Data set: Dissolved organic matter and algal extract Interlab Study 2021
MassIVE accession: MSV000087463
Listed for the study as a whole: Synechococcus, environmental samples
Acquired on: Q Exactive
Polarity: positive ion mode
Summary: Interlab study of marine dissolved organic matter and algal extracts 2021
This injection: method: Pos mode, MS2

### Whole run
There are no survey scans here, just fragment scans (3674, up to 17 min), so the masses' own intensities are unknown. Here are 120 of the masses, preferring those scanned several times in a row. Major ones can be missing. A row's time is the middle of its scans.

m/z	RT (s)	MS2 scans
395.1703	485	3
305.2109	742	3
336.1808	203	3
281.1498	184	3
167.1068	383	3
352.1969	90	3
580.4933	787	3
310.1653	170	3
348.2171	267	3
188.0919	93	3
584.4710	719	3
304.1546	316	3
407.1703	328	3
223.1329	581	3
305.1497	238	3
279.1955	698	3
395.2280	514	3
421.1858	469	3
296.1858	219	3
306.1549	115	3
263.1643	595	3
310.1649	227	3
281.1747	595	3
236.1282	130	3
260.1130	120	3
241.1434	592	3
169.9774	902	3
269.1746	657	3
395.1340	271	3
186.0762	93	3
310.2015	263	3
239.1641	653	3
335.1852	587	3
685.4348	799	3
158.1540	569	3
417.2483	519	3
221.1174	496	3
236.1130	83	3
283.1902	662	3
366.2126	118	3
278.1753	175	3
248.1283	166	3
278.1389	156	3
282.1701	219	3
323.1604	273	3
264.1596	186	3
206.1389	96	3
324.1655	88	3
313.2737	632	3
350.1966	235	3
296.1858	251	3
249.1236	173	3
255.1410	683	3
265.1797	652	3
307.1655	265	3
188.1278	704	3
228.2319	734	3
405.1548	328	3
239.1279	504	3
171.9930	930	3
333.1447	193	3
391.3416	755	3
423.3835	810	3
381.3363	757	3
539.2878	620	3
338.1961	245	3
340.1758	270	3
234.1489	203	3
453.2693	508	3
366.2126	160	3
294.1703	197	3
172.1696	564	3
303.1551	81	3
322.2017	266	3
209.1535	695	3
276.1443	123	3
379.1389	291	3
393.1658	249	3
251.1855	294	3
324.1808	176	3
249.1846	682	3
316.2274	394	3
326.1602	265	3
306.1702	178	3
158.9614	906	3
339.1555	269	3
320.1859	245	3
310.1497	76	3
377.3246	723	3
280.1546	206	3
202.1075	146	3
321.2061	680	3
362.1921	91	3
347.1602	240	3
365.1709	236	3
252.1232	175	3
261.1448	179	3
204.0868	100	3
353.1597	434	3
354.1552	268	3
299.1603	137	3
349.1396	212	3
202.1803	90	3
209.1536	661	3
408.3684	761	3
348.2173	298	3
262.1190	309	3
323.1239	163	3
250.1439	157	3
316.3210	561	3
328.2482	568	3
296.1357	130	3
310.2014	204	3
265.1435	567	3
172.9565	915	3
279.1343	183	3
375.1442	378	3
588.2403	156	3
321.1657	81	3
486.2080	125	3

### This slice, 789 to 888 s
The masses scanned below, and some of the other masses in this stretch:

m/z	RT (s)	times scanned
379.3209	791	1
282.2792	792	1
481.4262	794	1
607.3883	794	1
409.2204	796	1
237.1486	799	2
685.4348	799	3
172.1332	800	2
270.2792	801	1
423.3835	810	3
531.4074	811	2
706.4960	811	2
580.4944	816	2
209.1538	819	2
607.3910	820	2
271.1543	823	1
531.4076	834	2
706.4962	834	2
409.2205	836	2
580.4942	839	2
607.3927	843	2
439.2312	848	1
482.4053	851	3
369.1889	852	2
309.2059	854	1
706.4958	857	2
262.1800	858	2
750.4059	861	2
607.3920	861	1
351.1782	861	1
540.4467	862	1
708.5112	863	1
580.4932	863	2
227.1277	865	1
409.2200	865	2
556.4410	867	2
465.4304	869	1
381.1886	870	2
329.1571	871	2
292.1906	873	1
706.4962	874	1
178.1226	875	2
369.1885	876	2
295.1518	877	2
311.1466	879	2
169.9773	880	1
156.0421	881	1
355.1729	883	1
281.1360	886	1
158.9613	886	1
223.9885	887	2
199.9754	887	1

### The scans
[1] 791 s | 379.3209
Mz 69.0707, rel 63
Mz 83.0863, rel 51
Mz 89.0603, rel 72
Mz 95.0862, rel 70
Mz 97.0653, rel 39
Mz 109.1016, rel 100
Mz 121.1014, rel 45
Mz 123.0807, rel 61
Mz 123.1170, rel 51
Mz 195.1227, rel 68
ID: Best ion formula, uncertain: C24H43O3+. Confidence 0.76.
Peak assignments: 123.1170 C9H15+ | 109.1016 C8H13+ | 97.0653 C6H9O+ | 95.0862 C7H11+ | 83.0863 C6H11+ | 69.0707 C5H9+

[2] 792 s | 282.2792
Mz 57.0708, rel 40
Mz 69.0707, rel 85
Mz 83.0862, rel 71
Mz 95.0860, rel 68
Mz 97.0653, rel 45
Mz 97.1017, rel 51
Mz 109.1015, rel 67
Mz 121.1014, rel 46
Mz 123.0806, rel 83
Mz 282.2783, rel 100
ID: [M+H]+ of C18H35NO. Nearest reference: FA 18:1 amide; the fit is partial.
Peak assignments: 282.2783 C18H36NO+ (precursor) | 109.1015 C8H13+ | 97.1017 C7H13+ | 97.0653 C6H9O+ | 95.0860 C7H11+ | 83.0862 C6H11+ | 69.0707 C5H9+ | 57.0708 C4H9+

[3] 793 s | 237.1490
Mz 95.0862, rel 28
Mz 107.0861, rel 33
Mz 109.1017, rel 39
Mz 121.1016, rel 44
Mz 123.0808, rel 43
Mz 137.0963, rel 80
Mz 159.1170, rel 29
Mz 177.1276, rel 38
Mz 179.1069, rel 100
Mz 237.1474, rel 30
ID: The ion is C14H21O3+. Confidence 1.00.
Peak assignments: 237.1474 C14H21O3+ (precursor) | 179.1069 C11H15O2+ | 177.1276 C12H17O+ | 159.1170 C12H15+ | 137.0963 C9H13O+ | 109.1017 C8H13+ | 107.0861 C8H11+ | 95.0862 C7H11+
Candidates for C14H20O3 [M+H]+, with the chance of each: 0.19 CC(=O)C=C(C)C12OOC(C=C1C)CC2(C)C | 0.05 CC(=O)C=C(C)C12OC1(C)C1OC1CC2(C)C | 0.76 not listed

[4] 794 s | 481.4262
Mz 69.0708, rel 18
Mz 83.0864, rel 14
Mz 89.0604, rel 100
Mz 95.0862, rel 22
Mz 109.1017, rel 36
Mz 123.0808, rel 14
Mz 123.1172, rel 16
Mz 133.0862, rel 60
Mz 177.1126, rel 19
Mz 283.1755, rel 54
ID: Fragments with one fitting formula: 123.1172 C9H15+, 109.1017 C8H13+, 95.0862 C7H11+, 89.0604 C4H9O2+, 83.0864 C6H11+.

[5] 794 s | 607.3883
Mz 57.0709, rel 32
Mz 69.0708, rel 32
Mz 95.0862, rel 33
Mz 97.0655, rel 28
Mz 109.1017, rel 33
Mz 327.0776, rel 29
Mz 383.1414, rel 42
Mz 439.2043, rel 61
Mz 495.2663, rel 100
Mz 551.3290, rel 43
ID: Fragments with one fitting formula: 109.1017 C8H13+, 97.0655 C6H9O+, 95.0862 C7H11+.

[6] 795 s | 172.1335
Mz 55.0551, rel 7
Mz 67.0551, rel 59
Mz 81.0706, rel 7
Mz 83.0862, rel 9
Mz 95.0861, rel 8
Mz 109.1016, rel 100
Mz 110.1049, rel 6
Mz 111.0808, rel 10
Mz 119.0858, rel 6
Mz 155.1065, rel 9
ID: The ion is C9H18NO2+. Confidence 1.00.
Peak assignments: 155.1065 C9H15O2+ | 119.0858 C9H11+ | 111.0808 C7H11O+ | 109.1016 C8H13+ | 95.0861 C7H11+ | 83.0862 C6H11+ | 81.0706 C6H9+ | 67.0551 C5H7+ | 55.0551 C4H7+

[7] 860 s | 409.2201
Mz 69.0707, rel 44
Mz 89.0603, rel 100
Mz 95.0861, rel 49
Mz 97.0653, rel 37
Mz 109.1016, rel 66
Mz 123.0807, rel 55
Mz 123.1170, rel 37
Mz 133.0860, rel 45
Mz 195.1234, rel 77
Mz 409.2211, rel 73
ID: Likely formula C20H34O7 ([M+Na]+, ion C20H34NaO7+). Confidence 0.88.
Peak assignments: 409.2211 C20H34NaO7+ (precursor) | 195.1234 C8H19O5+ | 123.1170 C9H15+ | 109.1016 C8H13+ | 97.0653 C6H9O+ | 95.0861 C7H11+ | 89.0603 C4H9O2+ | 69.0707 C5H9+

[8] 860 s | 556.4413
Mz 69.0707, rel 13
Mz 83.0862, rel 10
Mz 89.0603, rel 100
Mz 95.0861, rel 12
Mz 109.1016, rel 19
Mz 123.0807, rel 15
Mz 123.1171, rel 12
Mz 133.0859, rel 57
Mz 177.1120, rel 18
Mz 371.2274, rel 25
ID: Likely formula C28H58O9 ([M+NH4]+, ion C28H62NO9+). A better scan would help confirm this. Confidence 0.81.
Peak assignments: 371.2274 C16H35O9+ | 177.1120 C8H17O4+ | 123.1171 C9H15+ | 109.1016 C8H13+ | 95.0861 C7H11+ | 89.0603 C4H9O2+ | 83.0862 C6H11+ | 69.0707 C5H9+
Candidates for C28H58O9 [M+NH4]+, with the chance of each: 0.40 Octaethylene glycol monododecyl ether, CCCCCCCCCCCCOCCOCCOCCOCCOCCOCCOCCOCCO | 0.03 CCCCCCOCCOCCOCCOCCOCCOCCOCCOCCOCCCCCC | 0.57 not listed

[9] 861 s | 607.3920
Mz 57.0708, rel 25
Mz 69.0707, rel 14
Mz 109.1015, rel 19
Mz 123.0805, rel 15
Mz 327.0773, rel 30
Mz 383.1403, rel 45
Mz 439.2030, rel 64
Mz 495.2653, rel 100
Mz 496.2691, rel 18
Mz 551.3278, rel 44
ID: Likely formula C38H55O4P ([M+H]+, ion C38H56O4P+).

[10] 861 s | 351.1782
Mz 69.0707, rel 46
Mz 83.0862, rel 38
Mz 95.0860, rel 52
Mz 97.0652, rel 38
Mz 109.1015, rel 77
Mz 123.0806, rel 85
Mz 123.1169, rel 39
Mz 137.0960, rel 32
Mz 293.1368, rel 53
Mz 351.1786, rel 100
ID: Formula candidates: C17H28NaO6+, score 0.19. Fragments with one fitting formula: 123.1169 C9H15+, 109.1015 C8H13+, 97.0652 C6H9O+, 95.0860 C7H11+, 83.0862 C6H11+, 69.0707 C5H9+.

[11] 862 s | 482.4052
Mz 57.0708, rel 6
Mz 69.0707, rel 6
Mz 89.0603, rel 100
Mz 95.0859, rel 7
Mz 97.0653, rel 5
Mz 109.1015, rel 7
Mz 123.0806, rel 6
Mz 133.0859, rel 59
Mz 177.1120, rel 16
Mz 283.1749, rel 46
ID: Likely formula C25H52O7 ([M+NH4]+, ion C25H56NO7+). Confidence 0.85.
Peak assignments: 109.1015 C8H13+ | 97.0653 C6H9O+ | 95.0859 C7H11+ | 69.0707 C5H9+ | 57.0708 C4H9+
Candidates for C25H52O7 [M+NH4]+, with the chance of each: 0.13 CCCCCCCCCCCCCOCCOCCOCCOCCOCCOCCO | 0.07 CCCCCCCCCCCC(C)OCCOCCOCCOCCOCCOCCO (in silico) | 0.80 not listed

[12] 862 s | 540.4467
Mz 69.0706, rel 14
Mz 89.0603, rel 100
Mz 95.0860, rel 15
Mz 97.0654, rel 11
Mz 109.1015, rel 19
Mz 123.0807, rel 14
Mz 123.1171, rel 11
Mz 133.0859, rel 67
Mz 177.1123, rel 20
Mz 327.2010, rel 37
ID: Fragments with one fitting formula: 123.1171 C9H15+, 109.1015 C8H13+, 97.0654 C6H9O+, 95.0860 C7H11+, 89.0603 C4H9O2+, 69.0706 C5H9+.

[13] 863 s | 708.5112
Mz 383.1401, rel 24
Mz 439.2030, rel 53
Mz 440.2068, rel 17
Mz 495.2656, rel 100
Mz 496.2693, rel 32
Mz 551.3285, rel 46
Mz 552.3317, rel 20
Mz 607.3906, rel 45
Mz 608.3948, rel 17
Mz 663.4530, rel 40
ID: Unknown.

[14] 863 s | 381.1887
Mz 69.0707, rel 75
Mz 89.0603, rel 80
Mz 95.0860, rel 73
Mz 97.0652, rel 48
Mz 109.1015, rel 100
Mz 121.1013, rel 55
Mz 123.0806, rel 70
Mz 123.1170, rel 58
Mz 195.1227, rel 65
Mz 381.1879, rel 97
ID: Likely formula C18H30O7 ([M+Na]+, ion C18H30NaO7+). This ion alone may not settle the call. Confidence 0.75.
Peak assignments: 381.1879 C18H30NaO7+ (precursor) | 195.1227 C8H19O5+ | 123.1170 C9H15+ | 109.1015 C8H13+ | 97.0652 C6H9O+ | 95.0860 C7H11+ | 89.0603 C4H9O2+ | 69.0707 C5H9+

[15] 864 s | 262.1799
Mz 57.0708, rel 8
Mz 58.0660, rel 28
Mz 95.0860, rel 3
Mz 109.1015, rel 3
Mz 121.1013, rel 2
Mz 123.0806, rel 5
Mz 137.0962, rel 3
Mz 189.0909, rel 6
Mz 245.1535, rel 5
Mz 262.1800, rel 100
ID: The ion is C16H24NO2+. Confidence 0.90.
Peak assignments: 262.1800 C16H24NO2+ (precursor) | 245.1535 C16H21O2+ | 189.0909 C12H13O2+ | 137.0962 C9H13O+ | 109.1015 C8H13+ | 95.0860 C7H11+ | 58.0660 C3H8N+ | 57.0708 C4H9+

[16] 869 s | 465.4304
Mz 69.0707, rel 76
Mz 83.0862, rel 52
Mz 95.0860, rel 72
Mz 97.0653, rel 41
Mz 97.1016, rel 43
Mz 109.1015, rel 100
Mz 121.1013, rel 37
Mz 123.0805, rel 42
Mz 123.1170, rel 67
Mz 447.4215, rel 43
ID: The ion is C30H57O3+. Confidence 0.97.
Peak assignments: 447.4215 C30H55O2+ | 123.1170 C9H15+ | 109.1015 C8H13+ | 97.1016 C7H13+ | 97.0653 C6H9O+ | 95.0860 C7H11+ | 83.0862 C6H11+ | 69.0707 C5H9+

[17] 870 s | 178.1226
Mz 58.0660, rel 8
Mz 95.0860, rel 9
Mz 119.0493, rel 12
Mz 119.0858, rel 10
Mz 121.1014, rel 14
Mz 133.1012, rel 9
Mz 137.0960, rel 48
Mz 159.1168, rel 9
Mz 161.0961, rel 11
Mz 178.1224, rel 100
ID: The ion is C11H16NO+. Confidence 0.98.
Peak assignments: 178.1224 C11H16NO+ (precursor) | 161.0961 C11H13O+ | 137.0960 C9H13O+ | 119.0858 C9H11+ | 119.0493 C8H7O+ | 95.0860 C7H11+ | 58.0660 C3H8N+

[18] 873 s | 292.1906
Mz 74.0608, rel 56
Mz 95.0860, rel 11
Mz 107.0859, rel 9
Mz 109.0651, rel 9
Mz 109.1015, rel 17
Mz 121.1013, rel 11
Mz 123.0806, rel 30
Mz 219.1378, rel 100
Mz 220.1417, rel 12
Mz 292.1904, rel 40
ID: The ion is C17H26NO3+. Confidence 0.98.
Peak assignments: 292.1904 C17H26NO3+ (precursor) | 219.1378 C14H19O2+ | 109.1015 C8H13+ | 109.0651 C7H9O+ | 107.0859 C8H11+ | 95.0860 C7H11+ | 74.0608 C3H8NO+

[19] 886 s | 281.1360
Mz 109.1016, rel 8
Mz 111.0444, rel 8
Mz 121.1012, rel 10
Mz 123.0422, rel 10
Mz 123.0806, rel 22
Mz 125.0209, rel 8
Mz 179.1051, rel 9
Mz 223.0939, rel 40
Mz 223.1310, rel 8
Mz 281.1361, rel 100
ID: Likely formula C13H22O5 ([M+Na]+, ion C13H22NaO5+). Confidence 0.94.
Peak assignments: 281.1361 C13H22NaO5+ (precursor) | 223.1310 C11H20NaO3+ | 223.0939 C10H16NaO4+ | 179.1051 C9H16NaO2+ | 125.0209 C4H6NaO3+ | 123.0422 C5H8NaO2+ | 111.0444 C6H7O2+ | 109.1016 C8H13+

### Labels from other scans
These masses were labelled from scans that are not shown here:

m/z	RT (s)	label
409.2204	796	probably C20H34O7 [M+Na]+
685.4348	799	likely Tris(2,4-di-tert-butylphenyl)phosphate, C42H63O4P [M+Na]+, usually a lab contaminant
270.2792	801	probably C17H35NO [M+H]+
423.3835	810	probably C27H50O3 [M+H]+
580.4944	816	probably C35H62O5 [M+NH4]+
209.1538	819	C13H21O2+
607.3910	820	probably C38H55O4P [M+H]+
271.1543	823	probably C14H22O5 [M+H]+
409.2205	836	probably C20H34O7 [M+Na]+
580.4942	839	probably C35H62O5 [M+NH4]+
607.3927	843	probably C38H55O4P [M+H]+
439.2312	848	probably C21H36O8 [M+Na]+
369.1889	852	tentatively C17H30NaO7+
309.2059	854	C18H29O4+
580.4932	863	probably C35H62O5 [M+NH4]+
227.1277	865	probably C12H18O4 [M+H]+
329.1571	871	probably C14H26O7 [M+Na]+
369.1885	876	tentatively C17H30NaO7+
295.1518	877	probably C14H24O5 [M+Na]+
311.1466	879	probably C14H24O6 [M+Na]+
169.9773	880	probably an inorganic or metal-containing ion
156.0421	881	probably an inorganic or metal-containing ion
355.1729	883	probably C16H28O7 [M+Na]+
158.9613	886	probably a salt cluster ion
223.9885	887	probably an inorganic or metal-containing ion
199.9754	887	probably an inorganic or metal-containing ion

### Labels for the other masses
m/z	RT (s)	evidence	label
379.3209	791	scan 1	tentatively C24H43O3+
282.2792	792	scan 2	tentatively FA 18:1 amide or an isomer, C18H35NO [M+H]+, usually a lab contaminant
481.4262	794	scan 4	unknown
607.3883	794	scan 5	unknown
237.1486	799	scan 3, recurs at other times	C14H21O3+ (perhaps background, or a peak's tail)
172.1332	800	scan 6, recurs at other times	C9H18NO2+ (perhaps background, or a peak's tail)
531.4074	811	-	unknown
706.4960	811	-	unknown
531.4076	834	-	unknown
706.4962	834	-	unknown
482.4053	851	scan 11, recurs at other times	probably C25H52O7 [M+NH4]+ (perhaps background, or a peak's tail)
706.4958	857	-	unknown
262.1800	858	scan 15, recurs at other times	C16H24NO2+ (perhaps background, or a peak's tail)
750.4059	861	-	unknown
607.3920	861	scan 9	probably C38H55O4P [M+H]+
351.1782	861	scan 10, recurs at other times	unknown (perhaps background, or a peak's tail)
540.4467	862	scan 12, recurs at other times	unknown (perhaps background, or a peak's tail)
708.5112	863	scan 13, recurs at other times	unknown (perhaps background, or a peak's tail)
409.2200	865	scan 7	probably C20H34O7 [M+Na]+
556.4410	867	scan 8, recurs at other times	probably C28H58O9 [M+NH4]+ (perhaps background, or a peak's tail)
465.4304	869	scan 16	C30H57O3+
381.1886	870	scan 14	probably C18H30O7 [M+Na]+
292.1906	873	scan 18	C17H26NO3+
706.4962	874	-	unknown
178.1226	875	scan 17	C11H16NO+
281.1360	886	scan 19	probably C13H22O5 [M+Na]+